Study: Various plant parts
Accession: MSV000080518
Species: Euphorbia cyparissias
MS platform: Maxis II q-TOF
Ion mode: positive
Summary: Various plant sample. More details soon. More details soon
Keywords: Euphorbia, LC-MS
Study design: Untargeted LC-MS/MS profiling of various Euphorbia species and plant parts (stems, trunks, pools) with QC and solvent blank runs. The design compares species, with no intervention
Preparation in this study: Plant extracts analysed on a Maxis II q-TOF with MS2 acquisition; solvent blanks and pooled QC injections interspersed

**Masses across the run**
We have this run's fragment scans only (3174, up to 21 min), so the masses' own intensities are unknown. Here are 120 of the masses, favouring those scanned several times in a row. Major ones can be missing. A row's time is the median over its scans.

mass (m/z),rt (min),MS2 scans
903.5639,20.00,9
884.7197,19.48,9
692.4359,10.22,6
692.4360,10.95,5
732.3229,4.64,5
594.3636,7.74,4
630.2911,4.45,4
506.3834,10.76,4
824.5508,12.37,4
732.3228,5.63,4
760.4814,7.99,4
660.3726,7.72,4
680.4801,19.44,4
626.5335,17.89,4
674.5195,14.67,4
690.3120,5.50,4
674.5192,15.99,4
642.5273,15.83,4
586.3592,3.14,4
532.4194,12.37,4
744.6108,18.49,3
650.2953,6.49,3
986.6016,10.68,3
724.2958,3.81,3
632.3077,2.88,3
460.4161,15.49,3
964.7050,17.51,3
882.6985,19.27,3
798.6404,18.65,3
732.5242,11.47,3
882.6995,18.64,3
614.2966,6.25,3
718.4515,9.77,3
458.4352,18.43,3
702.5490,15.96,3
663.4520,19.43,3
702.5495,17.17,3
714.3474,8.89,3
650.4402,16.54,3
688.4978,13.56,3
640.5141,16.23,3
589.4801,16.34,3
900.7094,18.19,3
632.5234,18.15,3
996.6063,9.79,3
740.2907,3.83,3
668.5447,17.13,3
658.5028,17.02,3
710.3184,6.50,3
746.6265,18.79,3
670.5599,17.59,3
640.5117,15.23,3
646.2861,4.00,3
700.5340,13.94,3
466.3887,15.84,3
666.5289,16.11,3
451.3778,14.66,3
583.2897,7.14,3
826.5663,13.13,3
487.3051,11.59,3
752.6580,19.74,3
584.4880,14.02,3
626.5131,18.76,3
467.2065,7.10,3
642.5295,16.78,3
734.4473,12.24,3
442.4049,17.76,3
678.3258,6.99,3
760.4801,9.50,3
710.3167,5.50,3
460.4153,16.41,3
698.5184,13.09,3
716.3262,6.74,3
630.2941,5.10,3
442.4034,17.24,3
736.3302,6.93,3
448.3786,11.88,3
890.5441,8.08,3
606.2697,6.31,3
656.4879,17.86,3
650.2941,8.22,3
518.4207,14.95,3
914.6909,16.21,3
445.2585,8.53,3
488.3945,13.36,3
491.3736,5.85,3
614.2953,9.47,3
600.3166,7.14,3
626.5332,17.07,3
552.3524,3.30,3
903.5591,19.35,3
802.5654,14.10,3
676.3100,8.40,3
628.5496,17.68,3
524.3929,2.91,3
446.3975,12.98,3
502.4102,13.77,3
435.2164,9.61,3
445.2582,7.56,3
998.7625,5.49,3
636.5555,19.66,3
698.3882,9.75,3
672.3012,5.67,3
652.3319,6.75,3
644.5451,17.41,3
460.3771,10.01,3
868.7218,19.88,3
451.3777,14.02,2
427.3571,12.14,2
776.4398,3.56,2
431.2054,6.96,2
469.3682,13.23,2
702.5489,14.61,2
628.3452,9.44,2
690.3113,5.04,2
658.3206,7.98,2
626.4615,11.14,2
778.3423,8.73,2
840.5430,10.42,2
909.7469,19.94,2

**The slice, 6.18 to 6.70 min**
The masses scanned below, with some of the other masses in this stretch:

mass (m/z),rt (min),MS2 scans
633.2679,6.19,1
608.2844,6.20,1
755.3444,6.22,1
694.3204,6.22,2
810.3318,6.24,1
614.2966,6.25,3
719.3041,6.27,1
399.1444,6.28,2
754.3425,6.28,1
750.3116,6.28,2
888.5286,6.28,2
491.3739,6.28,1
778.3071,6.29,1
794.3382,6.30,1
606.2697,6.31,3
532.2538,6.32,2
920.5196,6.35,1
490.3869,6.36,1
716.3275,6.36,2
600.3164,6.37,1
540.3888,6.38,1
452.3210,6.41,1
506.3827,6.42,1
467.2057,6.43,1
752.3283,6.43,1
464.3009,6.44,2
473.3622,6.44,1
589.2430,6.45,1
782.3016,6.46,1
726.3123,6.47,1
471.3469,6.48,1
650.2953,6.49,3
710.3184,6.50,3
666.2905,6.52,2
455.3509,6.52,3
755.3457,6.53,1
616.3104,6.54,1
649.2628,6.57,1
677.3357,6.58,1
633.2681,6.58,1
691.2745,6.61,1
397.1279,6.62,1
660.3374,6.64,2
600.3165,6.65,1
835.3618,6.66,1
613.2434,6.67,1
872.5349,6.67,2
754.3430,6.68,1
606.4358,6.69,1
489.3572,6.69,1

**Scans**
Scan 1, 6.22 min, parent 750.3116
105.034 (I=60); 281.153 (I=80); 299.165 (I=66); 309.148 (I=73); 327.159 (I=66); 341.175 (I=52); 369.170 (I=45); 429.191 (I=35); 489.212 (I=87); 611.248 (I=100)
C40H48NO13+; most likely C40H44O13 as [M+NH4]+. No structure assigned.
Peaks: 105.034: C7H5O+; 281.153: C19H21O2+; 299.165: C19H23O3+; 309.148: C20H21O3+; 327.159: C20H23O4+; 341.175: C21H25O4+; 369.170: C22H25O5+; 489.212: C26H33O9+; 611.248: C33H39O11+

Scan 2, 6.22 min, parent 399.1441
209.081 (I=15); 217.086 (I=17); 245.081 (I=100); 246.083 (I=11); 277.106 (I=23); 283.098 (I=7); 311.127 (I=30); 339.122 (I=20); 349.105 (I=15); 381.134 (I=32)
C22H23O7+; most likely C22H22O7 as [M+H]+. No structure assigned.
Peaks: 209.081: C11H13O4+; 217.086: C13H13O3+; 245.081: C14H13O4+; 277.106: C15H17O5+; 283.098: C17H15O4+; 311.127: C19H19O4+ (C3H4O3 lost); 339.122: C20H19O5+ (C2H4O2 lost); 349.105: C21H17O5+; 381.134: C22H21O6+ (H2O lost)

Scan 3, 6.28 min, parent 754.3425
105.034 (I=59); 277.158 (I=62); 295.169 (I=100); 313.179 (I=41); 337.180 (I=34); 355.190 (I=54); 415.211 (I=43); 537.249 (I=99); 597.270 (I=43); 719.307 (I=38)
C40H52NO13+; most likely C40H48O13 as [M+NH4]+. No structure assigned.
Peaks: 105.034: C7H5O+; 277.158: C20H21O+; 295.169: C20H23O2+; 313.179: C20H25O3+; 337.180: C22H25O3+; 355.190: C22H27O4+; 415.211: C24H31O6+; 597.270: C33H41O10+; 719.307: C40H47O12+ (H2O + NH3 lost)

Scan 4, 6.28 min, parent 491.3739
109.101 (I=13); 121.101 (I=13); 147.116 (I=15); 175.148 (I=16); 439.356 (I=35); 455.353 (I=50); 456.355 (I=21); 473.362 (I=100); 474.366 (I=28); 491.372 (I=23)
Best ion formula, uncertain: C30H51O5+.
Peaks: 109.101: C8H13+; 147.116: C11H15+; 175.148: C13H19+; 455.353: C30H47O3+ (2 H2O lost); 473.362: C30H49O4+ (H2O lost); 491.372: C30H51O5+ precursor

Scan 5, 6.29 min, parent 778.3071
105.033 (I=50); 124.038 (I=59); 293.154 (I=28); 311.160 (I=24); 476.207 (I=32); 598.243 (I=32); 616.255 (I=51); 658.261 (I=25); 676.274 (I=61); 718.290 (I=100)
C41H48NO14+; most likely C41H47NO14 as [M+H]+. No structure assigned.
Peaks: 105.033: C7H5O+; 124.038: C6H6NO2+; 293.154: C20H21O2+; 311.160: C20H23O3+; 598.243: C35H36NO8+; 616.255: C35H38NO9+; 658.261: C37H40NO10+; 676.274: C37H42NO11+; 718.290: C39H44NO12+ (C2H4O2 lost)
Chance of each structure for C41H47NO14 [M+H]+: Kansuinin e, C=C1C(OC(C)=O)C(OC(=O)c2ccccc2)C(OC(=O)c2cccnc2)C(C)(C)C2OC2C(C)C(=O)C2(OC(C)=O)CC(C)C(OC(C)=O)C2C1OC(C)=O: 11%; other: 89%

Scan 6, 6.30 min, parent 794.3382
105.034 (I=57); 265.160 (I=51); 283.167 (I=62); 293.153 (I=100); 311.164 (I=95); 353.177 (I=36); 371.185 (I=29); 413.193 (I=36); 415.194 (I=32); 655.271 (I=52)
Ion formula C42H52NO14+; adduct and structure open.
Peaks: 105.034: C7H5O+; 265.160: C19H21O+; 283.167: C19H23O2+; 293.153: C20H21O2+; 311.164: C20H23O3+; 371.185: C22H27O5+; 655.271: C35H43O12+

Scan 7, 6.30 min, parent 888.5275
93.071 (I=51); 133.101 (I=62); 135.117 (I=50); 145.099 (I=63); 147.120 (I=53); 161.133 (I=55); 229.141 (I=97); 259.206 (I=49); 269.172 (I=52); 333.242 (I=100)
Fragments with one fitting formula: 135.117 C10H15+, 93.071 C7H9+. Formula: undetermined. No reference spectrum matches.

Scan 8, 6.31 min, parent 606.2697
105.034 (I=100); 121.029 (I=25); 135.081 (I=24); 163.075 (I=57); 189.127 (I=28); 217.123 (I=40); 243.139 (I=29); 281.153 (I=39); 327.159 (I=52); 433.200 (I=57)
Candidate ion formulas, none certain: C34H40NO9+, score 0.12. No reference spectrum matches.

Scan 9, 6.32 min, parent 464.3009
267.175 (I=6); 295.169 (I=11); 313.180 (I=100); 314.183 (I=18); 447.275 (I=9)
Formula: undetermined. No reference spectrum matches.

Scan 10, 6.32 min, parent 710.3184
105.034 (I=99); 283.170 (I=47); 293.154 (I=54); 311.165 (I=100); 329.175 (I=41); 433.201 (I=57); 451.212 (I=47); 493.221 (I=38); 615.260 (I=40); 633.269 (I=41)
C38H48NO12+; most likely C38H44O12 as [M+NH4]+. No structure assigned.
Peaks: 105.034: C7H5O+; 283.170: C19H23O2+; 293.154: C20H21O2+; 311.165: C20H23O3+; 329.175: C20H25O4+; 615.260: C36H39O9+; 633.269: C36H41O10+ (C2H7NO2 lost)

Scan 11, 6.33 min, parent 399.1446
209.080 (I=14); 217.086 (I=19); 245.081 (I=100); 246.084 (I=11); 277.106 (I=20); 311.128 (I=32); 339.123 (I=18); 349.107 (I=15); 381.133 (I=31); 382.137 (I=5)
C22H23O7+; most likely C22H22O7 as [M+H]+. No structure assigned.
Peaks: 209.080: C11H13O4+; 217.086: C13H13O3+; 245.081: C14H13O4+; 277.106: C15H17O5+; 311.128: C19H19O4+ (C3H4O3 lost); 339.123: C20H19O5+ (C2H4O2 lost); 349.107: C21H17O5+; 381.133: C22H21O6+ (H2O lost)

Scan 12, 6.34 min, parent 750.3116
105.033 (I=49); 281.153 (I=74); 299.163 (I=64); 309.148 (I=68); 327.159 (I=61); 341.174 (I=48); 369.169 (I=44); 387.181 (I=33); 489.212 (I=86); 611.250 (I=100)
C40H48NO13+; most likely C40H44O13 as [M+NH4]+. No structure assigned.
Peaks: 105.033: C7H5O+; 281.153: C19H21O2+; 299.163: C19H23O3+; 309.148: C20H21O3+; 327.159: C20H23O4+; 341.174: C21H25O4+; 369.169: C22H25O5+; 387.181: C22H27O6+; 489.212: C26H33O9+; 611.250: C33H39O11+

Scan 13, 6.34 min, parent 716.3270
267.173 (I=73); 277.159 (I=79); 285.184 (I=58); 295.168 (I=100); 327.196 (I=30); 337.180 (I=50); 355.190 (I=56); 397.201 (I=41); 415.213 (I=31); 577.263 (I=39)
C37H50NO13+; most likely C37H46O13 as [M+NH4]+. No structure assigned.
Peaks: 267.173: C19H23O+; 277.159: C20H21O+; 285.184: C19H25O2+; 295.168: C20H23O2+; 327.196: C21H27O3+; 337.180: C22H25O3+; 355.190: C22H27O4+; 397.201: C24H29O5+; 577.263: C30H41O11+

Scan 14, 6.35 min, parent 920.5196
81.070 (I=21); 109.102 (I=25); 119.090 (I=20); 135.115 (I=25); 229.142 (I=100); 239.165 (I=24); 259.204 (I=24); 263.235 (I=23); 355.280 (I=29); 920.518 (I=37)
Best ion formula, uncertain: C45H78NO18+. A better scan would help confirm this.
Peaks: 81.070: C6H9+; 109.102: C8H13+; 135.115: C10H15+; 229.142: C12H21O4+; 239.165: C14H23O3+; 259.204: C18H27O+; 263.235: C18H31O+; 355.280: C21H39O4+; 920.518: C45H78NO18+ precursor

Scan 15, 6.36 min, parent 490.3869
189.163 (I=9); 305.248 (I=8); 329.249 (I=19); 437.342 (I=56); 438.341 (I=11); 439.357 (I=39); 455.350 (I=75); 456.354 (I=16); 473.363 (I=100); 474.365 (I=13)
C30H52NO4+; most likely C30H48O4 as [M+NH4]+. No structure assigned.
Peaks: 189.163: C14H21+; 305.248: C20H33O2+; 329.249: C22H33O2+; 437.342: C30H45O2+ (2 H2O + NH3 lost); 455.350: C30H47O3+ (H2O + NH3 lost); 473.363: C30H49O4+ (NH3 lost)

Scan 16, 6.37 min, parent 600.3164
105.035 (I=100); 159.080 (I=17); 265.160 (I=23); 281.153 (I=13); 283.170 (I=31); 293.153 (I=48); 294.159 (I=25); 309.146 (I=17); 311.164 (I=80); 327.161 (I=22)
Ion formula C33H46NO9+; adduct and structure open. A better scan would help confirm this.
Peaks: 105.035: C7H5O+; 159.080: C11H11O+; 265.160: C19H21O+; 281.153: C19H21O2+; 283.170: C19H23O2+; 293.153: C20H21O2+; 309.146: C20H21O3+; 311.164: C20H23O3+

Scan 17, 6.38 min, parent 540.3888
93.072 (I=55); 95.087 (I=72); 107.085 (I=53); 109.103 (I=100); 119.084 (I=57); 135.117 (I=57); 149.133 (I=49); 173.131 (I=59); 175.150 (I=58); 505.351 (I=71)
C30H54NO7+; most likely C30H50O7 as [M+NH4]+. No structure assigned. A better scan would help confirm this.
Peaks: 107.085: C8H11+; 119.084: C9H11+; 135.117: C10H15+; 149.133: C11H17+; 173.131: C13H17+; 505.351: C30H49O6+ (H2O + NH3 lost)

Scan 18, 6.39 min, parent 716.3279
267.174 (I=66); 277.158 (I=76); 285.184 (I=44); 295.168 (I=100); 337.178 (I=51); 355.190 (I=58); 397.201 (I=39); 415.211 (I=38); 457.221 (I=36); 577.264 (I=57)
C37H50NO13+; most likely C37H46O13 as [M+NH4]+. No structure assigned.
Peaks: 267.174: C19H23O+; 277.158: C20H21O+; 285.184: C19H25O2+; 295.168: C20H23O2+; 337.178: C22H25O3+; 355.190: C22H27O4+; 397.201: C24H29O5+; 415.211: C24H31O6+; 457.221: C26H33O7+; 577.264: C30H41O11+

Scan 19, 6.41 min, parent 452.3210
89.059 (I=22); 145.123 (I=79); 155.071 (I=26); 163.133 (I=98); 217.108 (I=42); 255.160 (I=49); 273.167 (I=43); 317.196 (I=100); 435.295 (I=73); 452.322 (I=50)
Ion formula C22H46NO8+; adduct and structure open.
Peaks: 89.059: C4H9O2+; 145.123: C8H17O2+; 155.071: C8H11O3+; 163.133: C8H19O3+; 217.108: C10H17O5+; 435.295: C22H43O8+ (NH3 lost); 452.322: C22H46NO8+ precursor

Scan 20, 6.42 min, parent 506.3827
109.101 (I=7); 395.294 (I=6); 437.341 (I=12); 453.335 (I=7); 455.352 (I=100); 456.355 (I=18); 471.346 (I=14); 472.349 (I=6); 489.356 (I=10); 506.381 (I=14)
C30H52NO5+; most likely C30H48O5 as [M+NH4]+. No structure assigned.

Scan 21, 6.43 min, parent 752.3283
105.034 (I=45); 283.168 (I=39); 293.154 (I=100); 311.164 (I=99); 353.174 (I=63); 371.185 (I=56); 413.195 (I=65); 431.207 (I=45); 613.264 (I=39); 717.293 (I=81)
C40H50NO13+; most likely C40H46O13 as [M+NH4]+. No structure assigned.
Peaks: 105.034: C7H5O+; 283.168: C19H23O2+; 293.154: C20H21O2+; 311.164: C20H23O3+; 353.174: C22H25O4+; 371.185: C22H27O5+; 413.195: C24H29O6+; 613.264: C33H41O11+; 717.293: C40H45O12+ (H2O + NH3 lost)

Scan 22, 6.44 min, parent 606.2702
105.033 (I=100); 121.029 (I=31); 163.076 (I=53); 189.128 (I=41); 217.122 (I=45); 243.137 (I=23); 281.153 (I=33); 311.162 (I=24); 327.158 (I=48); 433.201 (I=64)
Candidate ion formulas, none certain: C34H40NO9+, score 0.10. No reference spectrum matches.

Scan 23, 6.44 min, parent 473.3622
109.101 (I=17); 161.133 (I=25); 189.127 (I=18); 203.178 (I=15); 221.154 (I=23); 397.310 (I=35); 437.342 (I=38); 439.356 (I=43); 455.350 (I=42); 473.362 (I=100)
Ion formula C30H49O4+; adduct and structure open. Class: Prenol lipids.
Peaks: 109.101: C8H13+; 161.133: C12H17+; 189.127: C13H17O+; 203.178: C15H23+; 221.154: C14H21O2+; 397.310: C27H41O2+ (C3H8O2 lost); 437.342: C30H45O2+ (2 H2O lost); 455.350: C30H47O3+ (H2O lost); 473.362: C30H49O4+ precursor

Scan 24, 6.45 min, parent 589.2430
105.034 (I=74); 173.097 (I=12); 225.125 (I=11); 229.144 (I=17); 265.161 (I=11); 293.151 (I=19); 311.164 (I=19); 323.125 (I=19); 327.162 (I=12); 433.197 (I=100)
Best ion formula, uncertain: C34H37O9+.
Peaks: 105.034: C7H5O+; 173.097: C12H13O+; 225.125: C16H17O+; 229.144: C12H21O4+; 265.161: C19H21O+; 293.151: C20H21O2+; 311.164: C20H23O3+; 323.125: C20H19O4+; 433.197: C27H29O5+

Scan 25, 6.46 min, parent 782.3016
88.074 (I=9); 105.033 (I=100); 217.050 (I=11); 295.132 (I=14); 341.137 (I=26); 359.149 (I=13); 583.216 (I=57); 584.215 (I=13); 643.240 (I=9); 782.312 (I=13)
Best ion formula, uncertain: C40H48NO15+.
Peaks: 105.033: C7H5O+; 217.050: C12H9O4+; 295.132: C19H19O3+; 341.137: C20H21O5+; 359.149: C20H23O6+; 583.216: C31H35O11+; 584.215: C30H34NO11+; 643.240: C33H39O13+

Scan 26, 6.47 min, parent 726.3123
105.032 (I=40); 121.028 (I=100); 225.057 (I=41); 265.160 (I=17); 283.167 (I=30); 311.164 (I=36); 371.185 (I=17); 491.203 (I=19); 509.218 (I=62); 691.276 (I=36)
Losses from the precursor: H2O + NH3 to 691.276. Candidate ion formulas, none certain: C38H48NO13+, score 0.12. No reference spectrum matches.

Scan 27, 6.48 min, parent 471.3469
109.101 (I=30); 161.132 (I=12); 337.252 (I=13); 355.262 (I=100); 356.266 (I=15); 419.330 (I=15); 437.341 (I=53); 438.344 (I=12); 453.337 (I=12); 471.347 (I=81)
Ion formula C30H47O4+; adduct and structure open.
Peaks: 109.101: C8H13+; 161.132: C12H17+; 337.252: C24H33O+; 355.262: C24H35O2+; 453.337: C30H45O3+ (H2O lost); 471.347: C30H47O4+ precursor

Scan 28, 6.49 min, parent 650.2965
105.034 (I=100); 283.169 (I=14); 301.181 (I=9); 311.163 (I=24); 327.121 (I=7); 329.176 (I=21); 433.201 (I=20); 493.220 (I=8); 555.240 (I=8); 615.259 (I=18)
Losses from the precursor: H2O + NH3 to 615.259. Candidate ion formulas, none certain: C36H44NO10+, score 0.17. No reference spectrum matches.

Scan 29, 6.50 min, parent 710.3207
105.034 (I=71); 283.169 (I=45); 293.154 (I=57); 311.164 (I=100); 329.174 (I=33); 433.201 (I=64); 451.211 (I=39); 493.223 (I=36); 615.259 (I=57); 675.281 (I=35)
C38H48NO12+; most likely C38H44O12 as [M+NH4]+. No structure assigned.
Peaks: 105.034: C7H5O+; 283.169: C19H23O2+; 293.154: C20H21O2+; 311.164: C20H23O3+; 329.174: C20H25O4+; 451.211: C27H31O6+; 615.259: C36H39O9+; 675.281: C38H43O11+ (H2O + NH3 lost)

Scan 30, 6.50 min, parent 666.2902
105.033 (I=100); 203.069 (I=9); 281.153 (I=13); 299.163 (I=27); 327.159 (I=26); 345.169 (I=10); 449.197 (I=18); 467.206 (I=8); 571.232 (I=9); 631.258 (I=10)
C36H44NO11+; most likely C36H40O11 as [M+NH4]+. No structure assigned. Class: Prenol lipids.
Peaks: 105.033: C7H5O+; 203.069: C12H11O3+; 281.153: C19H21O2+; 299.163: C19H23O3+; 327.159: C20H23O4+; 345.169: C20H25O5+; 467.206: C27H31O7+; 571.232: C34H35O8+; 631.258: C36H39O10+ (H2O + NH3 lost)

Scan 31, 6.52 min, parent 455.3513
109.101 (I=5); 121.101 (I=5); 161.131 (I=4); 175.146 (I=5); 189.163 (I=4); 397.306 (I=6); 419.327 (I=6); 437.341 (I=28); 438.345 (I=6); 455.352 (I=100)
C30H47O3+; most likely C30H46O3 as [M+H]+. No structure assigned.
Peaks: 109.101: C8H13+; 161.131: C12H17+; 175.146: C13H19+; 189.163: C14H21+; 397.306: C27H41O2+ (C3H6O lost); 419.327: C30H43O+ (2 H2O lost); 437.341: C30H45O2+ (H2O lost); 455.352: C30H47O3+ precursor

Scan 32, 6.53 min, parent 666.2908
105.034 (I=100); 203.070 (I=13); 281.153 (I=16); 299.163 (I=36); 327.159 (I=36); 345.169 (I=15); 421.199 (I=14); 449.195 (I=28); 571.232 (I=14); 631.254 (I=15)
C36H44NO11+; most likely C36H40O11 as [M+NH4]+. No structure assigned. A better scan would help confirm this.
Peaks: 105.034: C7H5O+; 203.070: C12H11O3+; 281.153: C19H21O2+; 299.163: C19H23O3+; 327.159: C20H23O4+; 345.169: C20H25O5+; 421.199: C26H29O5+; 449.195: C27H29O6+; 571.232: C34H35O8+; 631.254: C36H39O10+ (H2O + NH3 lost)

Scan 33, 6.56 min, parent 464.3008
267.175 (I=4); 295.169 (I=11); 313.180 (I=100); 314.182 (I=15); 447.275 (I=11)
Losses from the precursor: NH3 to 447.275. Formula: undetermined. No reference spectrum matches.

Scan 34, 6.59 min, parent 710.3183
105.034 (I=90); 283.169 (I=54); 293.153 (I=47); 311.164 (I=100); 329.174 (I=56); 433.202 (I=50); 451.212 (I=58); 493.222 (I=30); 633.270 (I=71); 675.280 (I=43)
C38H48NO12+; most likely C38H44O12 as [M+NH4]+. No structure assigned.
Peaks: 105.034: C7H5O+; 283.169: C19H23O2+; 293.153: C20H21O2+; 311.164: C20H23O3+; 329.174: C20H25O4+; 633.270: C36H41O10+ (C2H7NO2 lost); 675.280: C38H43O11+ (H2O + NH3 lost)

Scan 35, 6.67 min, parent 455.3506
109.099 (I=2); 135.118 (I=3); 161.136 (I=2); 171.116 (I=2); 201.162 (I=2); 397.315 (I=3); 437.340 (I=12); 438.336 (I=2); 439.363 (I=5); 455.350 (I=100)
C30H47O3+; most likely C30H46O3 as [M+H]+. No structure assigned.
Peaks: 109.099: C8H13+; 135.118: C10H15+; 171.116: C13H15+; 201.162: C15H21+; 437.340: C30H45O2+ (H2O lost); 455.350: C30H47O3+ precursor

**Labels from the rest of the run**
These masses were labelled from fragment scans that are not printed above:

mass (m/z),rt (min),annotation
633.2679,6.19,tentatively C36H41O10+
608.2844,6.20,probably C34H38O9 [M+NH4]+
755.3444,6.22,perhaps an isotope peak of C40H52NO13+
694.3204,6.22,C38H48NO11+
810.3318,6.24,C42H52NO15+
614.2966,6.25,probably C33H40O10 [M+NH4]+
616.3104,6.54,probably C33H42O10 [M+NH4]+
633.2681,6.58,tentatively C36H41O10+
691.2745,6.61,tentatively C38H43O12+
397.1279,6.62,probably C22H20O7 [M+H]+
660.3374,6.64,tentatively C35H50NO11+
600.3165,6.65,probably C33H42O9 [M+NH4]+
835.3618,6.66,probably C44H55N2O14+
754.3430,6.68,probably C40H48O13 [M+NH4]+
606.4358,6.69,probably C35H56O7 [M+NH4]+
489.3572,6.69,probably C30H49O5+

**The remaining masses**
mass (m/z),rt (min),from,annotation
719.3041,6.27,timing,probably [M+H-H2O]+ of the molecule that gives 754.3425 (C40H48O13)
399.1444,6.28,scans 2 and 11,probably C22H22O7 [M+H]+
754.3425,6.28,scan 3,probably C40H48O13 [M+NH4]+
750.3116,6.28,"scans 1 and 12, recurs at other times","probably C40H44O13 [M+NH4]+ (perhaps background, or a peak's tail)"
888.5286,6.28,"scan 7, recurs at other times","unlabelled (perhaps background, or a peak's tail)"
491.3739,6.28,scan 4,tentatively C30H51O5+
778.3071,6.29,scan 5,probably C41H47NO14 [M+H]+
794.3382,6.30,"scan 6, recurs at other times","C42H52NO14+ (perhaps background, or a peak's tail)"
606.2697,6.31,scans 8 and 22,unlabelled
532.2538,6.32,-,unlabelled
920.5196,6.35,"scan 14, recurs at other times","tentatively C45H78NO18+ (perhaps background, or a peak's tail)"
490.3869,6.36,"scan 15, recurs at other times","probably C30H48O4 [M+NH4]+ (perhaps background, or a peak's tail)"
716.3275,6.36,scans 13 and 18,probably C37H46O13 [M+NH4]+
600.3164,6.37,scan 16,probably C33H46NO9+
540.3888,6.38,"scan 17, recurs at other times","probably C30H50O7 [M+NH4]+ (perhaps background, or a peak's tail)"
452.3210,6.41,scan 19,C22H46NO8+
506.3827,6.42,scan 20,probably C30H48O5 [M+NH4]+
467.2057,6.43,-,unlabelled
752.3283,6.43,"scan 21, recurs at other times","probably C40H46O13 [M+NH4]+ (perhaps background, or a peak's tail)"
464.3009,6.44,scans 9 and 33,unlabelled
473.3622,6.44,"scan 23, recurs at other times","C30H49O4+ (perhaps background, or a peak's tail)"
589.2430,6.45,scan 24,tentatively C34H37O9+
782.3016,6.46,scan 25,tentatively C40H48NO15+
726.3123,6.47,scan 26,unlabelled
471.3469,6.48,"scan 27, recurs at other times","C30H47O4+ (perhaps background, or a peak's tail)"
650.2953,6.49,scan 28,unlabelled
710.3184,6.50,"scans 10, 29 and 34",probably C38H44O12 [M+NH4]+
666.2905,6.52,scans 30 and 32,probably C36H40O11 [M+NH4]+
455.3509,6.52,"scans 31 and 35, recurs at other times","probably C30H46O3 [M+H]+ (perhaps background, or a peak's tail)"
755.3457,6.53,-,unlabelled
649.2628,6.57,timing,probably [M+H]+ of the molecule that gives 666.2905 (C36H40O11)
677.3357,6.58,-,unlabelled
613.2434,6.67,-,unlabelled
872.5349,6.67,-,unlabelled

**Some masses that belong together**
- At 6.28 min, 2 masses probably come from one molecule, C40H48O13: 754.3425 [M+NH4]+ and 719.3041 [M+H-H2O]+.
- At 6.52 min, 2 masses probably come from one molecule, C36H40O11: 666.2905 [M+NH4]+ and 649.2628 [M+H]+.